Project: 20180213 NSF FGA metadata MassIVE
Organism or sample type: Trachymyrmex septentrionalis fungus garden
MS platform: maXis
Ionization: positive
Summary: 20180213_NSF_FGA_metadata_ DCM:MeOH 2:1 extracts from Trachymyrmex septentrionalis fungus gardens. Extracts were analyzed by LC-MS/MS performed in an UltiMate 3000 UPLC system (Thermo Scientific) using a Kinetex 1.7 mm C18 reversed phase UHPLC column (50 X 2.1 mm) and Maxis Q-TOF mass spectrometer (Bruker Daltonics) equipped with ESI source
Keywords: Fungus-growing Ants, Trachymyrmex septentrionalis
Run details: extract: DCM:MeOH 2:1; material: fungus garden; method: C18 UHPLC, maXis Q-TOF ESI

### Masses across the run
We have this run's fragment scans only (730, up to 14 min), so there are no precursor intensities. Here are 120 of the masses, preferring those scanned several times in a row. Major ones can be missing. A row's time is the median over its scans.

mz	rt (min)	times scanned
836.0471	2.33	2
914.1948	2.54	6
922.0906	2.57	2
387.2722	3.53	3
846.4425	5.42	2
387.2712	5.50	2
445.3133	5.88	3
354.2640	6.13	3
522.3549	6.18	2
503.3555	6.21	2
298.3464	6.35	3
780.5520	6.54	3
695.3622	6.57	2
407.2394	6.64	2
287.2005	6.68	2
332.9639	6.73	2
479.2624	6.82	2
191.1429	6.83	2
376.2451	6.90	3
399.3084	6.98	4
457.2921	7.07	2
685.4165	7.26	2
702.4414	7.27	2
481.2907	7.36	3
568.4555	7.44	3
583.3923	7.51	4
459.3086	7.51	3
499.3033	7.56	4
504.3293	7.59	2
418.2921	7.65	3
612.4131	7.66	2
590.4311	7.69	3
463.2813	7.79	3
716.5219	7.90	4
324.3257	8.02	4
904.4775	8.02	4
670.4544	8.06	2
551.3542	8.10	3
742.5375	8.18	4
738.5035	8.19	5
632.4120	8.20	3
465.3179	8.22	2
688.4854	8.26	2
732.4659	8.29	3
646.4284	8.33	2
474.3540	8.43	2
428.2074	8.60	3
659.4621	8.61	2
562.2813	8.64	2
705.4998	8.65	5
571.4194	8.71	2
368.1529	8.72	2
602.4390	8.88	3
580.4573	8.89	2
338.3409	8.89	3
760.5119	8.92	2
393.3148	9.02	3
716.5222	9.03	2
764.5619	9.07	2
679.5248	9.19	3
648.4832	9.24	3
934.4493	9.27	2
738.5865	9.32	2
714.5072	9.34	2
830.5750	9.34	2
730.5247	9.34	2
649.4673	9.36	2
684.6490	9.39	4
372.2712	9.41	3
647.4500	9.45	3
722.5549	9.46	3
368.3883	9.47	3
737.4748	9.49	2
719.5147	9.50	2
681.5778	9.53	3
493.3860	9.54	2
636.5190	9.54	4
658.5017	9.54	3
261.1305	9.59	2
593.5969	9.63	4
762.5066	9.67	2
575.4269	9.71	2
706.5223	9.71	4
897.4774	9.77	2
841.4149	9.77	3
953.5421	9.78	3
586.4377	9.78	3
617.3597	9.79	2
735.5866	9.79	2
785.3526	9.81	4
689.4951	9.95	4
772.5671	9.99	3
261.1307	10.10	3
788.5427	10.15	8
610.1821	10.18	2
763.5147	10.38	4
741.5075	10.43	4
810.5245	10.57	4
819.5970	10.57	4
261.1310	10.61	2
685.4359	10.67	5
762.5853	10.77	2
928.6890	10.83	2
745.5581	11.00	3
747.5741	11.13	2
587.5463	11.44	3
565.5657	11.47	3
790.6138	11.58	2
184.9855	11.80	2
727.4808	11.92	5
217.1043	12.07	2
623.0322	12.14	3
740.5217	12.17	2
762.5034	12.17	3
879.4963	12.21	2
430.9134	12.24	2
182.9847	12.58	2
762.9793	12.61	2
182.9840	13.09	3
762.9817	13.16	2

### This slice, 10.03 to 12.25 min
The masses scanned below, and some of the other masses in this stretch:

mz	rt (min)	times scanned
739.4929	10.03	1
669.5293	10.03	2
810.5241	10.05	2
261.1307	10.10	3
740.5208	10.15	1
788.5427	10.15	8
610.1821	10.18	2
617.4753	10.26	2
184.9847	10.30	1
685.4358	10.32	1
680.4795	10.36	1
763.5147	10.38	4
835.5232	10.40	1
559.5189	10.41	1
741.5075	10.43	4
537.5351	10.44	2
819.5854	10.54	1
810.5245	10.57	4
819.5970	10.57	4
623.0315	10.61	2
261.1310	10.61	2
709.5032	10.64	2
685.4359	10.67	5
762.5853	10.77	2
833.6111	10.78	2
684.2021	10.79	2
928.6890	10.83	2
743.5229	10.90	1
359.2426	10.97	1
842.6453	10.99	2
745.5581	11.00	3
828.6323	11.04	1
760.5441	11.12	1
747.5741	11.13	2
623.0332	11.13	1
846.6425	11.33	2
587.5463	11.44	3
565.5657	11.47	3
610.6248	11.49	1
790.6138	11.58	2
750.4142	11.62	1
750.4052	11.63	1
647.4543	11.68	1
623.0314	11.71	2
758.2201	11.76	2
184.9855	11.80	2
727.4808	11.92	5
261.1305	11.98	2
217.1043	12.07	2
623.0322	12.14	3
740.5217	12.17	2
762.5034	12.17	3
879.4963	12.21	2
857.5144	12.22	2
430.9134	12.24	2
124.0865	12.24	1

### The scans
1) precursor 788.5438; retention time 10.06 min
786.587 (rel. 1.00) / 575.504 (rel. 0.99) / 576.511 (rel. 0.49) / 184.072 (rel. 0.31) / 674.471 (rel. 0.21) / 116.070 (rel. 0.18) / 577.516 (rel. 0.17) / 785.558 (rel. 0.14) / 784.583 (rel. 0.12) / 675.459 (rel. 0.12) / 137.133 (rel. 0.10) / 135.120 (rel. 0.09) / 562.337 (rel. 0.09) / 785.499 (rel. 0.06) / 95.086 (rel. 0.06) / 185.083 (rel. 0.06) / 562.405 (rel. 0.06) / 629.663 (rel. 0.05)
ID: Composition C42H79NO10P+; not identified further. Class: Glycerophospholipids.
Peak assignments: 675.459 C36H68O9P+; 674.471 C36H69NO8P+; 575.504 C37H67O4+; 184.072 C5H15NO4P+; 137.133 C10H17+; 116.070 C5H10NO2+; 95.086 C7H11+

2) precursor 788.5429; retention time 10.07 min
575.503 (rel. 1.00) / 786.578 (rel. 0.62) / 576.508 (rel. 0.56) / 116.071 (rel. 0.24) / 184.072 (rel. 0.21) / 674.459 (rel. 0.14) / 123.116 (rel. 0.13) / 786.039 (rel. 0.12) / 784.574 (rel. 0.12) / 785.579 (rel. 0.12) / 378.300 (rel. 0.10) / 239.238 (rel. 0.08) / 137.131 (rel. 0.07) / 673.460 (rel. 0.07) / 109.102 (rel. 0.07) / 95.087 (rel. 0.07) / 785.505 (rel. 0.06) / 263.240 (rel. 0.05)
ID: Likely formula C42H78NO10P ([M+H]+, ion C42H79NO10P+). Class: Glycerophospholipids.
Peak assignments: 576.508 C33H71NO4P+; 575.503 C37H67O4+; 378.300 C23H40NO3+; 239.238 C16H31O+; 184.072 C5H15NO4P+; 123.116 C9H15+; 116.071 C5H10NO2+; 109.102 C8H13+
Chance of each structure for C42H78NO10P [M+H]+: CCCCCC=CCC=CCCCCCCCC(=O)OC(COC(=O)CCCCCCCCCCCCCCC)COP(=O)(O)OCCNC(C)C(=O)O: 0.21; not listed: 0.79

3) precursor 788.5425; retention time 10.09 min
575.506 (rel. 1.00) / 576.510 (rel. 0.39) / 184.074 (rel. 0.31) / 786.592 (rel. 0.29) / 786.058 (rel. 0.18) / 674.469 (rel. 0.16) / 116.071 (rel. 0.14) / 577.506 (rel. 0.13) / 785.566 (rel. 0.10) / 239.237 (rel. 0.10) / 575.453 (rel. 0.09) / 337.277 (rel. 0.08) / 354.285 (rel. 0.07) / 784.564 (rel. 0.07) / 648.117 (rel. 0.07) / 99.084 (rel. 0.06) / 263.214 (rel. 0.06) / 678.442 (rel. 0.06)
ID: Likely formula C42H78NO10P ([M+H]+, ion C42H79NO10P+).
Peak assignments: 674.469 C36H69NO8P+; 239.237 C16H31O+; 184.074 C5H15NO4P+; 116.071 C5H10NO2+
Chance of each structure for C42H78NO10P [M+H]+: CCCCCC=CCC=CCCCCCCCC(=O)OC(COC(=O)CCCCCCCCCCCCCCC)COP(=O)(O)OCCNC(C)C(=O)O: 0.21; not listed: 0.79

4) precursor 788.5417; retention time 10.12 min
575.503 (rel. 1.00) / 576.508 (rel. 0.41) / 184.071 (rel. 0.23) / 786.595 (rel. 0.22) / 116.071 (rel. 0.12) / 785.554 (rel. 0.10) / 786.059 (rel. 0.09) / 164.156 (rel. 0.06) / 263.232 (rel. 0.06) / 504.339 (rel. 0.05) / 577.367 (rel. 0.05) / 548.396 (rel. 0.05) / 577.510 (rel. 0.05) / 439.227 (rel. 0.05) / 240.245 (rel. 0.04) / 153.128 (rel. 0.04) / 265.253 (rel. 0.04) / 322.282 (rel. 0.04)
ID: Likely formula C42H78NO10P ([M+H]+, ion C42H79NO10P+).
Peak assignments: 575.503 C37H67O4+; 548.396 C32H54NO6+; 265.253 C18H33O+; 153.128 C10H17O+; 116.071 C5H10NO2+

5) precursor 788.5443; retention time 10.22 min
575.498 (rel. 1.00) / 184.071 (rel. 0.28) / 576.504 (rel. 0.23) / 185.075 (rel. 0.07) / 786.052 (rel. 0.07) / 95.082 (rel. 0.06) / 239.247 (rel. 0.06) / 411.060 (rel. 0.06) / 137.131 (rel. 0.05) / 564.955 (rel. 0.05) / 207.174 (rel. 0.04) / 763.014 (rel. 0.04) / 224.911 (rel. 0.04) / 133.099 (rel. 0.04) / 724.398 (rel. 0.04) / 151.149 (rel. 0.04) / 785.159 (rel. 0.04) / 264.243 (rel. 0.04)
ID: Likely formula C42H78NO10P ([M+H]+, ion C42H79NO10P+). Class: Glycerophospholipids.
Peak assignments: 207.174 C14H23O+; 184.071 C5H15NO4P+; 137.131 C10H17+
Chance of each structure for C42H78NO10P [M+H]+: CCCCCC=CCC=CCCCCCCCC(=O)OC(COC(=O)CCCCCCCCCCCCCCC)COP(=O)(O)OCCNC(C)C(=O)O: 0.20; not listed: 0.80

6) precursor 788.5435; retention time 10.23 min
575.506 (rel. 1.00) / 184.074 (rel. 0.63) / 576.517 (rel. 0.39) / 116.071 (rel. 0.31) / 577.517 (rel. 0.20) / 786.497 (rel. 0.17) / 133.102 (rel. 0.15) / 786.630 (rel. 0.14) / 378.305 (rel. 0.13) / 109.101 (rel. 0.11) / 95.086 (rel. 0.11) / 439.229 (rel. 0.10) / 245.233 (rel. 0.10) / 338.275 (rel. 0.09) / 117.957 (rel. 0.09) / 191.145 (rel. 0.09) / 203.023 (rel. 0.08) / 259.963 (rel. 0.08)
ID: Likely formula C42H78NO10P ([M+H]+, ion C42H79NO10P+).
Peak assignments: 577.517 C37H69O4+; 133.102 C10H13+; 116.071 C5H10NO2+; 109.101 C8H13+; 95.086 C7H11+
Chance of each structure for C42H78NO10P [M+H]+: CCCCCC=CCC=CCCCCCCCC(=O)OC(COC(=O)CCCCCCCCCCCCCCC)COP(=O)(O)OCCNC(C)C(=O)O: 0.42; not listed: 0.58

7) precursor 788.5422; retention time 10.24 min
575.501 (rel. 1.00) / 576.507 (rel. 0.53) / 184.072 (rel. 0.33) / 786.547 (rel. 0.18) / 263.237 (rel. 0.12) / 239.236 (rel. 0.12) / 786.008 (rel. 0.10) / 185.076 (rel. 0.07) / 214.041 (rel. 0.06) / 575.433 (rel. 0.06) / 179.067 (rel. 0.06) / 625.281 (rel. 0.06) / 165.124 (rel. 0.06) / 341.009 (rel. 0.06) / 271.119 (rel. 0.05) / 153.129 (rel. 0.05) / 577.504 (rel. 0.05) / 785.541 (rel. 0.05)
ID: Probably PS 36:2, C42H78NO10P, as [M+H]+.
Peak assignments: 577.504 C33H69O7+; 576.507 C33H71NO4P+; 575.501 C37H67O4+; 575.433 C35H59O6+; 271.119 C13H19O6+; 263.237 C18H31O+; 239.236 C16H31O+; 184.072 C5H15NO4P+

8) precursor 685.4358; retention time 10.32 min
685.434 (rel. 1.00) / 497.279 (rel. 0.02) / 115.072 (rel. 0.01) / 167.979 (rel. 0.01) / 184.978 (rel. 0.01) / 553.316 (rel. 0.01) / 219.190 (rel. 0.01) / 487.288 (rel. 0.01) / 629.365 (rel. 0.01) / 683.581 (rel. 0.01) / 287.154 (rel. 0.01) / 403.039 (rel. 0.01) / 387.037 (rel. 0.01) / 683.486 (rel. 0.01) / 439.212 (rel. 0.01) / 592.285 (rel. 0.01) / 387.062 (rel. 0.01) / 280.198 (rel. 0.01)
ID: Composition C42H63NaO4P+; not identified further. This ion alone may not settle the call.

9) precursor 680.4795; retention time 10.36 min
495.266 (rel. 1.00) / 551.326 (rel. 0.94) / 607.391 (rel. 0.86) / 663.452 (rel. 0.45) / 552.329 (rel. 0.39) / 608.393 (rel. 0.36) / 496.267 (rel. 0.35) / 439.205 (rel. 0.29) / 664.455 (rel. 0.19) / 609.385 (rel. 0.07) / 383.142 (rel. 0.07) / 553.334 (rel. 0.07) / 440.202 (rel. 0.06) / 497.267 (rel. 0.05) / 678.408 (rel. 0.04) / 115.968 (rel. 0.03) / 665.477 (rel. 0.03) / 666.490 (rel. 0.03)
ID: Likely Tris(2,4-di-tert-butylphenyl)phosphate, CC(C)(C)c1ccc(OP(=O)(Oc2ccc(C(C)(C)C)cc2C(C)(C)C)Oc2ccc(C(C)(C)C)cc2C(C)(C)C)c(C(C)(C)C)c1 (C42H63O4P, [M+NH4]+). Class: Organic phosphoric acids and derivatives.
Peak assignments: 663.452 C42H64O4P+; 607.391 C38H56O4P+; 551.326 C34H48O4P+; 495.266 C30H40O4P+; 439.205 C26H32O4P+; 383.142 C22H24O4P+
Chance of each structure for C42H63O4P [M+NH4]+: Tris(2,4-di-tert-butylphenyl)phosphate, CC(C)(C)c1ccc(OP(=O)(Oc2ccc(C(C)(C)C)cc2C(C)(C)C)Oc2ccc(C(C)(C)C)cc2C(C)(C)C)c(C(C)(C)C)c1: 0.79; not listed: 0.21

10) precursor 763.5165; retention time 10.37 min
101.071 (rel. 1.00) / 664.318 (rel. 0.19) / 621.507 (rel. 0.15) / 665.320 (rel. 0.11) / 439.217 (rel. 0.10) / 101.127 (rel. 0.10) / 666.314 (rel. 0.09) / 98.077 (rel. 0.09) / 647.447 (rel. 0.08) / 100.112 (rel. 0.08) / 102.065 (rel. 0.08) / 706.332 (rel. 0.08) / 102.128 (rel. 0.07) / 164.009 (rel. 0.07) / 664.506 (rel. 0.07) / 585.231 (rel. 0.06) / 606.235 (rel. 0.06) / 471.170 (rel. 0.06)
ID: Small ions: 102.128 C6H16N+, 102.065 C3H8N3O+, 101.071 C4H9N2O+, 100.112 C6H14N+. No confident formula. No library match.

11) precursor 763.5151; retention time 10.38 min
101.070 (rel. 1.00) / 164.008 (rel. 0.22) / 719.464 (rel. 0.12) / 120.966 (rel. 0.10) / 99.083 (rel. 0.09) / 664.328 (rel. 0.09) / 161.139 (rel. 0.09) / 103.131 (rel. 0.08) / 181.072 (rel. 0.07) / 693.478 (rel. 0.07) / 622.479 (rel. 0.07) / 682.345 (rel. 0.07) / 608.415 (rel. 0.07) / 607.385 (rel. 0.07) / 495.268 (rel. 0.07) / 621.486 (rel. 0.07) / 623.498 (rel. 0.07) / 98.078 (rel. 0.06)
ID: Small ions: 161.139 C6H17N4O+, 101.070 C4H9N2O+. No confident formula. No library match.

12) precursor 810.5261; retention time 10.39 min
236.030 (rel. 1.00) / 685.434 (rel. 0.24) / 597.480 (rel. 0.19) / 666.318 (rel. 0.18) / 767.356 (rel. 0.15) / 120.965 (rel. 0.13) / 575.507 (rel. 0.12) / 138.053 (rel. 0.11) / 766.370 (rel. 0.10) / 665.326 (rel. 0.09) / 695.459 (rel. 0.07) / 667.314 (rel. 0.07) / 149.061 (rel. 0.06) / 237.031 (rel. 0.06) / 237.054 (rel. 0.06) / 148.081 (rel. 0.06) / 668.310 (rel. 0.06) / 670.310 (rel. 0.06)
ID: Likely formula C42H78NO10P ([M+Na]+, ion C42H78NNaO10P+). Class: Glycerophospholipids. This scan alone may not settle the call.
Peak assignments: 685.434 C35H67NaO9P+; 237.054 C15H9O3+; 138.053 C5H9NNaO2+

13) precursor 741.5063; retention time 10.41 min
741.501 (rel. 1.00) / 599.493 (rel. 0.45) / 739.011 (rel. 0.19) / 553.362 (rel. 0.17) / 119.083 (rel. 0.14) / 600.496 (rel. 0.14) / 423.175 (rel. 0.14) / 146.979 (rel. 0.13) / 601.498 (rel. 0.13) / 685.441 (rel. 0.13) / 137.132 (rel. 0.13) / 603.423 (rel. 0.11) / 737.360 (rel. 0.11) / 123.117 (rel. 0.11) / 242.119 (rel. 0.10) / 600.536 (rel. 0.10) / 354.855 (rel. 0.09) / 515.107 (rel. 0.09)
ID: Precursor loses C4H8 to 685.441. Small ions: 137.132 C10H17+, 123.117 C9H15+. No confident formula. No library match.

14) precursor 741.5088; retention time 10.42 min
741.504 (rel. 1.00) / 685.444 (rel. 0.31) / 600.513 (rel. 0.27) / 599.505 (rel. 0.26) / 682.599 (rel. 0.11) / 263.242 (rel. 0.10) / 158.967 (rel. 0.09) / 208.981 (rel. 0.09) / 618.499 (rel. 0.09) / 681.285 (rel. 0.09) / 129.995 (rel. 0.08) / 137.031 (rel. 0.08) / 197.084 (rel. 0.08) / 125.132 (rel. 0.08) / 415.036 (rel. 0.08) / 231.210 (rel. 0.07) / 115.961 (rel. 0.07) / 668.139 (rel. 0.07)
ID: Precursor loses C4H8 to 685.444. Small ions: 125.132 C9H17+. No confident formula. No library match.

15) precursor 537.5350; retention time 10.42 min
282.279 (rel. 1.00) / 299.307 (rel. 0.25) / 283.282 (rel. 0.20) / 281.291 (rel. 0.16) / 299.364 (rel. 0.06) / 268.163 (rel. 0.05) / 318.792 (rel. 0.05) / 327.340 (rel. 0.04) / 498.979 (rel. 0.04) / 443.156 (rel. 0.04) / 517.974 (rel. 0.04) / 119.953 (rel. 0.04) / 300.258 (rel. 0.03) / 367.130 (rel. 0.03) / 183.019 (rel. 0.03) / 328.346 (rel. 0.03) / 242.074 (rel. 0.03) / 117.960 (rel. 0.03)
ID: Tentatively N-[2-(hexadecanoylamino)ethyl]hexadecanamide, CCCCCCCCCCCCCCCC(=O)NCCNC(=O)CCCCCCCCCCCCCCC or a related isomer (C34H68N2O2, [M+H]+). Class: Fatty Acyls. This scan alone may not settle the call.
Peak assignments: 299.307 C18H39N2O+; 282.279 C18H36NO+

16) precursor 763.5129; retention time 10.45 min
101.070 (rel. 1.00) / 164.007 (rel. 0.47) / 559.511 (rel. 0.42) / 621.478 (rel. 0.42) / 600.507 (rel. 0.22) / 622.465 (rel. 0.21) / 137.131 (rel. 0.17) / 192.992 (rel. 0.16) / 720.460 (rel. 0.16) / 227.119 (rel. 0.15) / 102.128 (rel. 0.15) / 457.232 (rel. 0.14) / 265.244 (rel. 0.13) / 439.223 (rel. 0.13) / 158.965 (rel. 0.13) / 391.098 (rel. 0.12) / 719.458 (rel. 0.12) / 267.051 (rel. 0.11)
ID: Small ions: 102.128 C6H16N+, 101.070 C4H9N2O+. No confident formula. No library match.

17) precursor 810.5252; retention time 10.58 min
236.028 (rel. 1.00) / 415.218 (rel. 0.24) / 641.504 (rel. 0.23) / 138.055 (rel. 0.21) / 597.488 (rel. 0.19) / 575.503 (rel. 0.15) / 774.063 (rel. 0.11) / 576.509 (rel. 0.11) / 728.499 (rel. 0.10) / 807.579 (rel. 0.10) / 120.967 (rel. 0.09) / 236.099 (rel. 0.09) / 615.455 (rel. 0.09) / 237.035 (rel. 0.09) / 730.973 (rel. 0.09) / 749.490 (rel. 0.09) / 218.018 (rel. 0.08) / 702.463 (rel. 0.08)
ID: Best ion formula, uncertain: C42H78NNaO10P+.
Peak assignments: 702.463 C35H70NNaO9P+; 236.028 C5H12NNaO6P+; 218.018 C5H10NNaO5P+; 138.055 C7H8NO2+; 120.967 C2H2O4P+

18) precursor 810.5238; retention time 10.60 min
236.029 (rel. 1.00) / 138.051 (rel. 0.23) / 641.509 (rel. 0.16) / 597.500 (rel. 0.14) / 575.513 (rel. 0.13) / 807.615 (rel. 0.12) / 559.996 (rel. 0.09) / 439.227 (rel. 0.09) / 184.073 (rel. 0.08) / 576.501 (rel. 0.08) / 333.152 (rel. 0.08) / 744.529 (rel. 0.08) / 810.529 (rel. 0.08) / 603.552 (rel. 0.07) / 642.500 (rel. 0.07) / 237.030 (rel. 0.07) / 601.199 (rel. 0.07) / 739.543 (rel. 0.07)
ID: Best ion formula, uncertain: C42H78NNaO10P+.
Peak assignments: 810.529 C42H78NNaO10P+ (precursor); 603.552 C36H75O6+; 236.029 C5H12NNaO6P+

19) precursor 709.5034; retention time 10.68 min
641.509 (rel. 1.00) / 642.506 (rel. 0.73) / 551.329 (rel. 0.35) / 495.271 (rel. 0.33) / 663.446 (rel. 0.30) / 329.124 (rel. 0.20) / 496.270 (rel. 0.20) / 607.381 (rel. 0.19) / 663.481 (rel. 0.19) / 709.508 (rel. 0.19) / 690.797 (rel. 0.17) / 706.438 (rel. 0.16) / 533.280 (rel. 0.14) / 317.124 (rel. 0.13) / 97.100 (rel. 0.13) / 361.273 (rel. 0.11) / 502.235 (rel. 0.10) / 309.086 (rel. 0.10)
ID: Best ion formula, uncertain: C37H74O10P+. This ion alone may not settle the call.

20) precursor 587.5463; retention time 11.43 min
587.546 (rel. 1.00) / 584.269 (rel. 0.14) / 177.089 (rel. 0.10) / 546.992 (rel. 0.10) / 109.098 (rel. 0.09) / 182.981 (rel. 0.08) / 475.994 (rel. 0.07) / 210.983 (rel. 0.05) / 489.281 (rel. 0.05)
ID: Composition C36H72N2NaO2+; not identified further. This ion alone may not settle the call.

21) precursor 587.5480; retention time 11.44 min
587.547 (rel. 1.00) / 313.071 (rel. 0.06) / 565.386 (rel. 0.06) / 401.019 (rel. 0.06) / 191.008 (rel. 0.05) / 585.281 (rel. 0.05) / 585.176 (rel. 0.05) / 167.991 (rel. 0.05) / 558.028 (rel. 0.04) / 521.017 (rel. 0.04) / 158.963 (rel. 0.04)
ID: Best ion formula, uncertain: C36H72N2NaO2+. This ion alone may not settle the call.

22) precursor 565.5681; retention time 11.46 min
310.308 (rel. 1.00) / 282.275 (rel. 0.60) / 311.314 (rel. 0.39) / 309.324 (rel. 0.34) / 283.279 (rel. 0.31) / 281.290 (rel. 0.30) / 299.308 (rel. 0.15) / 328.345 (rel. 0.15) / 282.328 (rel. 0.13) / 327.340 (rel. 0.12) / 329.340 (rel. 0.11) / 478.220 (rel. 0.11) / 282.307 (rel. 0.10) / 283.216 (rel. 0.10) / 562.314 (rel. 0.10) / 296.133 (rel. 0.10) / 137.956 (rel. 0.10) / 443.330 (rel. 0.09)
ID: Composition C36H73N2O2+; not identified further. This scan alone may not settle the call.

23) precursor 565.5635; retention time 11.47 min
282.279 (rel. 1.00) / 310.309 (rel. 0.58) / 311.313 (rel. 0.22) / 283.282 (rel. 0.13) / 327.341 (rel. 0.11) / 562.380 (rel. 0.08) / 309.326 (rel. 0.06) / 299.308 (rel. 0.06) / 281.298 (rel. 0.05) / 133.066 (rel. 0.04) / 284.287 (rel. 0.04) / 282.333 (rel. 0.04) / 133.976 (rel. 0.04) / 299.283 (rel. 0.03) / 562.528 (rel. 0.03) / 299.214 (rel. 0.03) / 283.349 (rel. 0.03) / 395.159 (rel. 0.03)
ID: Likely N-[2-(hexadecanoylamino)ethyl]octadecanamide, CCCCCCCCCCCCCCCCCC(=O)NCCNC(=O)CCCCCCCCCCCCCCC or a close isomer (C36H72N2O2, [M+H]+). Class: Fatty Acyls. This scan alone may not settle the call.
Peak assignments: 310.309 C20H40NO+; 309.326 C20H41N2+; 282.279 C18H36NO+

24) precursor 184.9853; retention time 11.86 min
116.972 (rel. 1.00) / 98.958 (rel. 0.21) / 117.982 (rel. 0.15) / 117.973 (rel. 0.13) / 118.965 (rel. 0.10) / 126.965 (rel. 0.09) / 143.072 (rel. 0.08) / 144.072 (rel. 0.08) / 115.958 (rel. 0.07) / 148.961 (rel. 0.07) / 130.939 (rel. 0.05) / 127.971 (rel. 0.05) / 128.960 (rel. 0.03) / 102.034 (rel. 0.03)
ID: Reads as inorganic or metal-containing ion.

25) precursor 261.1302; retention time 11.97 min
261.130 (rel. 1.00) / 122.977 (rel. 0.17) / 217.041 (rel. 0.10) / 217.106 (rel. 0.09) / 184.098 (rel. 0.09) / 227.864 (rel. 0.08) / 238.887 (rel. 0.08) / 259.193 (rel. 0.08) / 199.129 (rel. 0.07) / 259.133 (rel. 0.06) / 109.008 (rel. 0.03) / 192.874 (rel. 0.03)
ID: Best ion formula, uncertain: C10H22NaO6+.

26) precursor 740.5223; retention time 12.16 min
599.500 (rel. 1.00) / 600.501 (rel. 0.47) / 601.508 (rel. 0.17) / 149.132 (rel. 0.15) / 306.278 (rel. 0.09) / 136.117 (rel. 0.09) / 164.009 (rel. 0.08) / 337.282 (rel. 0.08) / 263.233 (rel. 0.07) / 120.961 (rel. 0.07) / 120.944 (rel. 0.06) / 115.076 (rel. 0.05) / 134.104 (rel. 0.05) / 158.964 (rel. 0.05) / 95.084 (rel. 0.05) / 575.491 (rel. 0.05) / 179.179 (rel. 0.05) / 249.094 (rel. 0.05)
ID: Level 3: PE 36:4 | C41H74NO8P | [M+H]+.
Peak assignments: 599.500 C39H67O4+; 306.278 C20H36NO+; 179.179 C13H23+; 149.132 C11H17+; 115.076 C6H11O2+

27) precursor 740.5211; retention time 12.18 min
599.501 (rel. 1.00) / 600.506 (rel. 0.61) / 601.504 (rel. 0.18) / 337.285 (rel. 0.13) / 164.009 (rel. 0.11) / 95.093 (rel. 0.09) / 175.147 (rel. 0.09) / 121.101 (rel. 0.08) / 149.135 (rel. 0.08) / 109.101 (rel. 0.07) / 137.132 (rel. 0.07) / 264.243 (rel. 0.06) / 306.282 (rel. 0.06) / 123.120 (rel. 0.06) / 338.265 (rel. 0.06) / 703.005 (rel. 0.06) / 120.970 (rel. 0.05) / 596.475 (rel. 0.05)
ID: Lipid: PE 36:4 (C41H74NO8P, [M+H]+).
Peak assignments: 600.506 C35H71NO4P+; 599.501 C39H67O4+; 337.285 C18H42O3P+; 175.147 C13H19+; 137.132 C10H17+; 121.101 C9H13+; 109.101 C8H13+

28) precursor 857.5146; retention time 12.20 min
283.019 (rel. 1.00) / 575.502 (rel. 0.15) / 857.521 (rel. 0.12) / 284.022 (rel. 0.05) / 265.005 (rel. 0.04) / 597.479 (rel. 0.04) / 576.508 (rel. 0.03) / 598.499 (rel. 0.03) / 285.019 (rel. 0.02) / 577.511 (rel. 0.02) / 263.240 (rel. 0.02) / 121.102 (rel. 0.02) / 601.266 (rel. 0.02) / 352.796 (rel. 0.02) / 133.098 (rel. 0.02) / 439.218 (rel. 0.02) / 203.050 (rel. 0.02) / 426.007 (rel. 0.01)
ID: Likely formula C43H79O13P ([M+Na]+, ion C43H79NaO13P+). Class: Glycerophospholipids.

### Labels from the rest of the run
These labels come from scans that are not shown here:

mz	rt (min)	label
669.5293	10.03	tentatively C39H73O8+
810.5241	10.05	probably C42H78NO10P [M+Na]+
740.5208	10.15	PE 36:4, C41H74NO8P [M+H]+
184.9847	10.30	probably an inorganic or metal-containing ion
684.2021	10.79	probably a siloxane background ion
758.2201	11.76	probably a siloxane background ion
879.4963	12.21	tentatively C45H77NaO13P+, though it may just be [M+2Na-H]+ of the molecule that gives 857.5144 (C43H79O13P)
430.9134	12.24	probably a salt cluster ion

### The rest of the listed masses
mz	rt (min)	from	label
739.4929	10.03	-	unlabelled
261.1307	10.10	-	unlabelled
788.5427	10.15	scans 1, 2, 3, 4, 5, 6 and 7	likely PS 36:2, C42H78NO10P [M+H]+
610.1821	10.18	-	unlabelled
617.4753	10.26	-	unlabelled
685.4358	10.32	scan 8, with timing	probably [M+Na]+ of the molecule that gives 680.4795 (likely Tris(2,4-di-tert-butylphenyl)phosphate), usually a lab contaminant
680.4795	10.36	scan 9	likely Tris(2,4-di-tert-butylphenyl)phosphate, C42H63O4P [M+NH4]+, usually a lab contaminant
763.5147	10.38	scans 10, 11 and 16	unlabelled
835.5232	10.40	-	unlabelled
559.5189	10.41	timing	probably [M+Na]+ of the molecule that gives 537.5351 (tentatively N-[2-(hexadecanoylamino)ethyl]hexadecanamide or an isomer), usually a lab contaminant
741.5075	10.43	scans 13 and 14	unlabelled
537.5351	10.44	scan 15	tentatively N-[2-(hexadecanoylamino)ethyl]hexadecanamide or an isomer, C34H68N2O2 [M+H]+, usually a lab contaminant
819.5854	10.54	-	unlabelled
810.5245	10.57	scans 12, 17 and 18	probably C42H78NO10P [M+Na]+
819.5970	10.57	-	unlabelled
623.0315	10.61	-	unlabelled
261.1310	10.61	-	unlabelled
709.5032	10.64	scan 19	tentatively C37H74O10P+
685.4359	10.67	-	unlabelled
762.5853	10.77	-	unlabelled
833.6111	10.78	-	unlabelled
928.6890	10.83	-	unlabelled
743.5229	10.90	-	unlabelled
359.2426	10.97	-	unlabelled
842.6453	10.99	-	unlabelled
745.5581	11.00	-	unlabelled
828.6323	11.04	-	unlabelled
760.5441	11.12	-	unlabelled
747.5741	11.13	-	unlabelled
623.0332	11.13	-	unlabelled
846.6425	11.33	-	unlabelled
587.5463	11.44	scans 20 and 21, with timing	probably [M+Na]+ of the molecule that gives 565.5657 (likely N-[2-(hexadecanoylamino)ethyl]octadecanamide or an isomer), usually a lab contaminant
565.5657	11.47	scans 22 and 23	likely N-[2-(hexadecanoylamino)ethyl]octadecanamide or an isomer, C36H72N2O2 [M+H]+, usually a lab contaminant
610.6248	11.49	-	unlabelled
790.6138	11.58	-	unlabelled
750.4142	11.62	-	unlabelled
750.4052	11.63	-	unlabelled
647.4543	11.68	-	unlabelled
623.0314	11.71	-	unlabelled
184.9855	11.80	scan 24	probably an inorganic or metal-containing ion
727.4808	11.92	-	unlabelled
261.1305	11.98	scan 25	tentatively C10H22NaO6+
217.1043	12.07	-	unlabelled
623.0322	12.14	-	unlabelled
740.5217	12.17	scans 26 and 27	PE 36:4, C41H74NO8P [M+H]+
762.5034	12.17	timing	probably [M+Na]+ of the molecule that gives 740.5217 (PE 36:4)
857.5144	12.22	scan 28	probably C43H79O13P [M+Na]+
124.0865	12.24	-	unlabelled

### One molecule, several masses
- At 10.36 min, 2 masses probably come from one molecule, likely Tris(2,4-di-tert-butylphenyl)phosphate (C42H63O4P), usually a lab contaminant: 680.4795 [M+NH4]+ and 685.4358 [M+Na]+.
- At 10.44 min, 2 masses probably come from one molecule, tentatively N-[2-(hexadecanoylamino)ethyl]hexadecanamide or an isomer (C34H68N2O2), usually a lab contaminant: 537.5351 [M+H]+ and 559.5189 [M+Na]+.
- At 11.47 min, 2 masses probably come from one molecule, likely N-[2-(hexadecanoylamino)ethyl]octadecanamide or an isomer (C36H72N2O2), usually a lab contaminant: 565.5657 [M+H]+ and 587.5463 [M+Na]+.
- At 12.17 min, 2 masses probably come from one molecule, PE 36:4 (C41H74NO8P): 740.5217 [M+H]+ and 762.5034 [M+Na]+.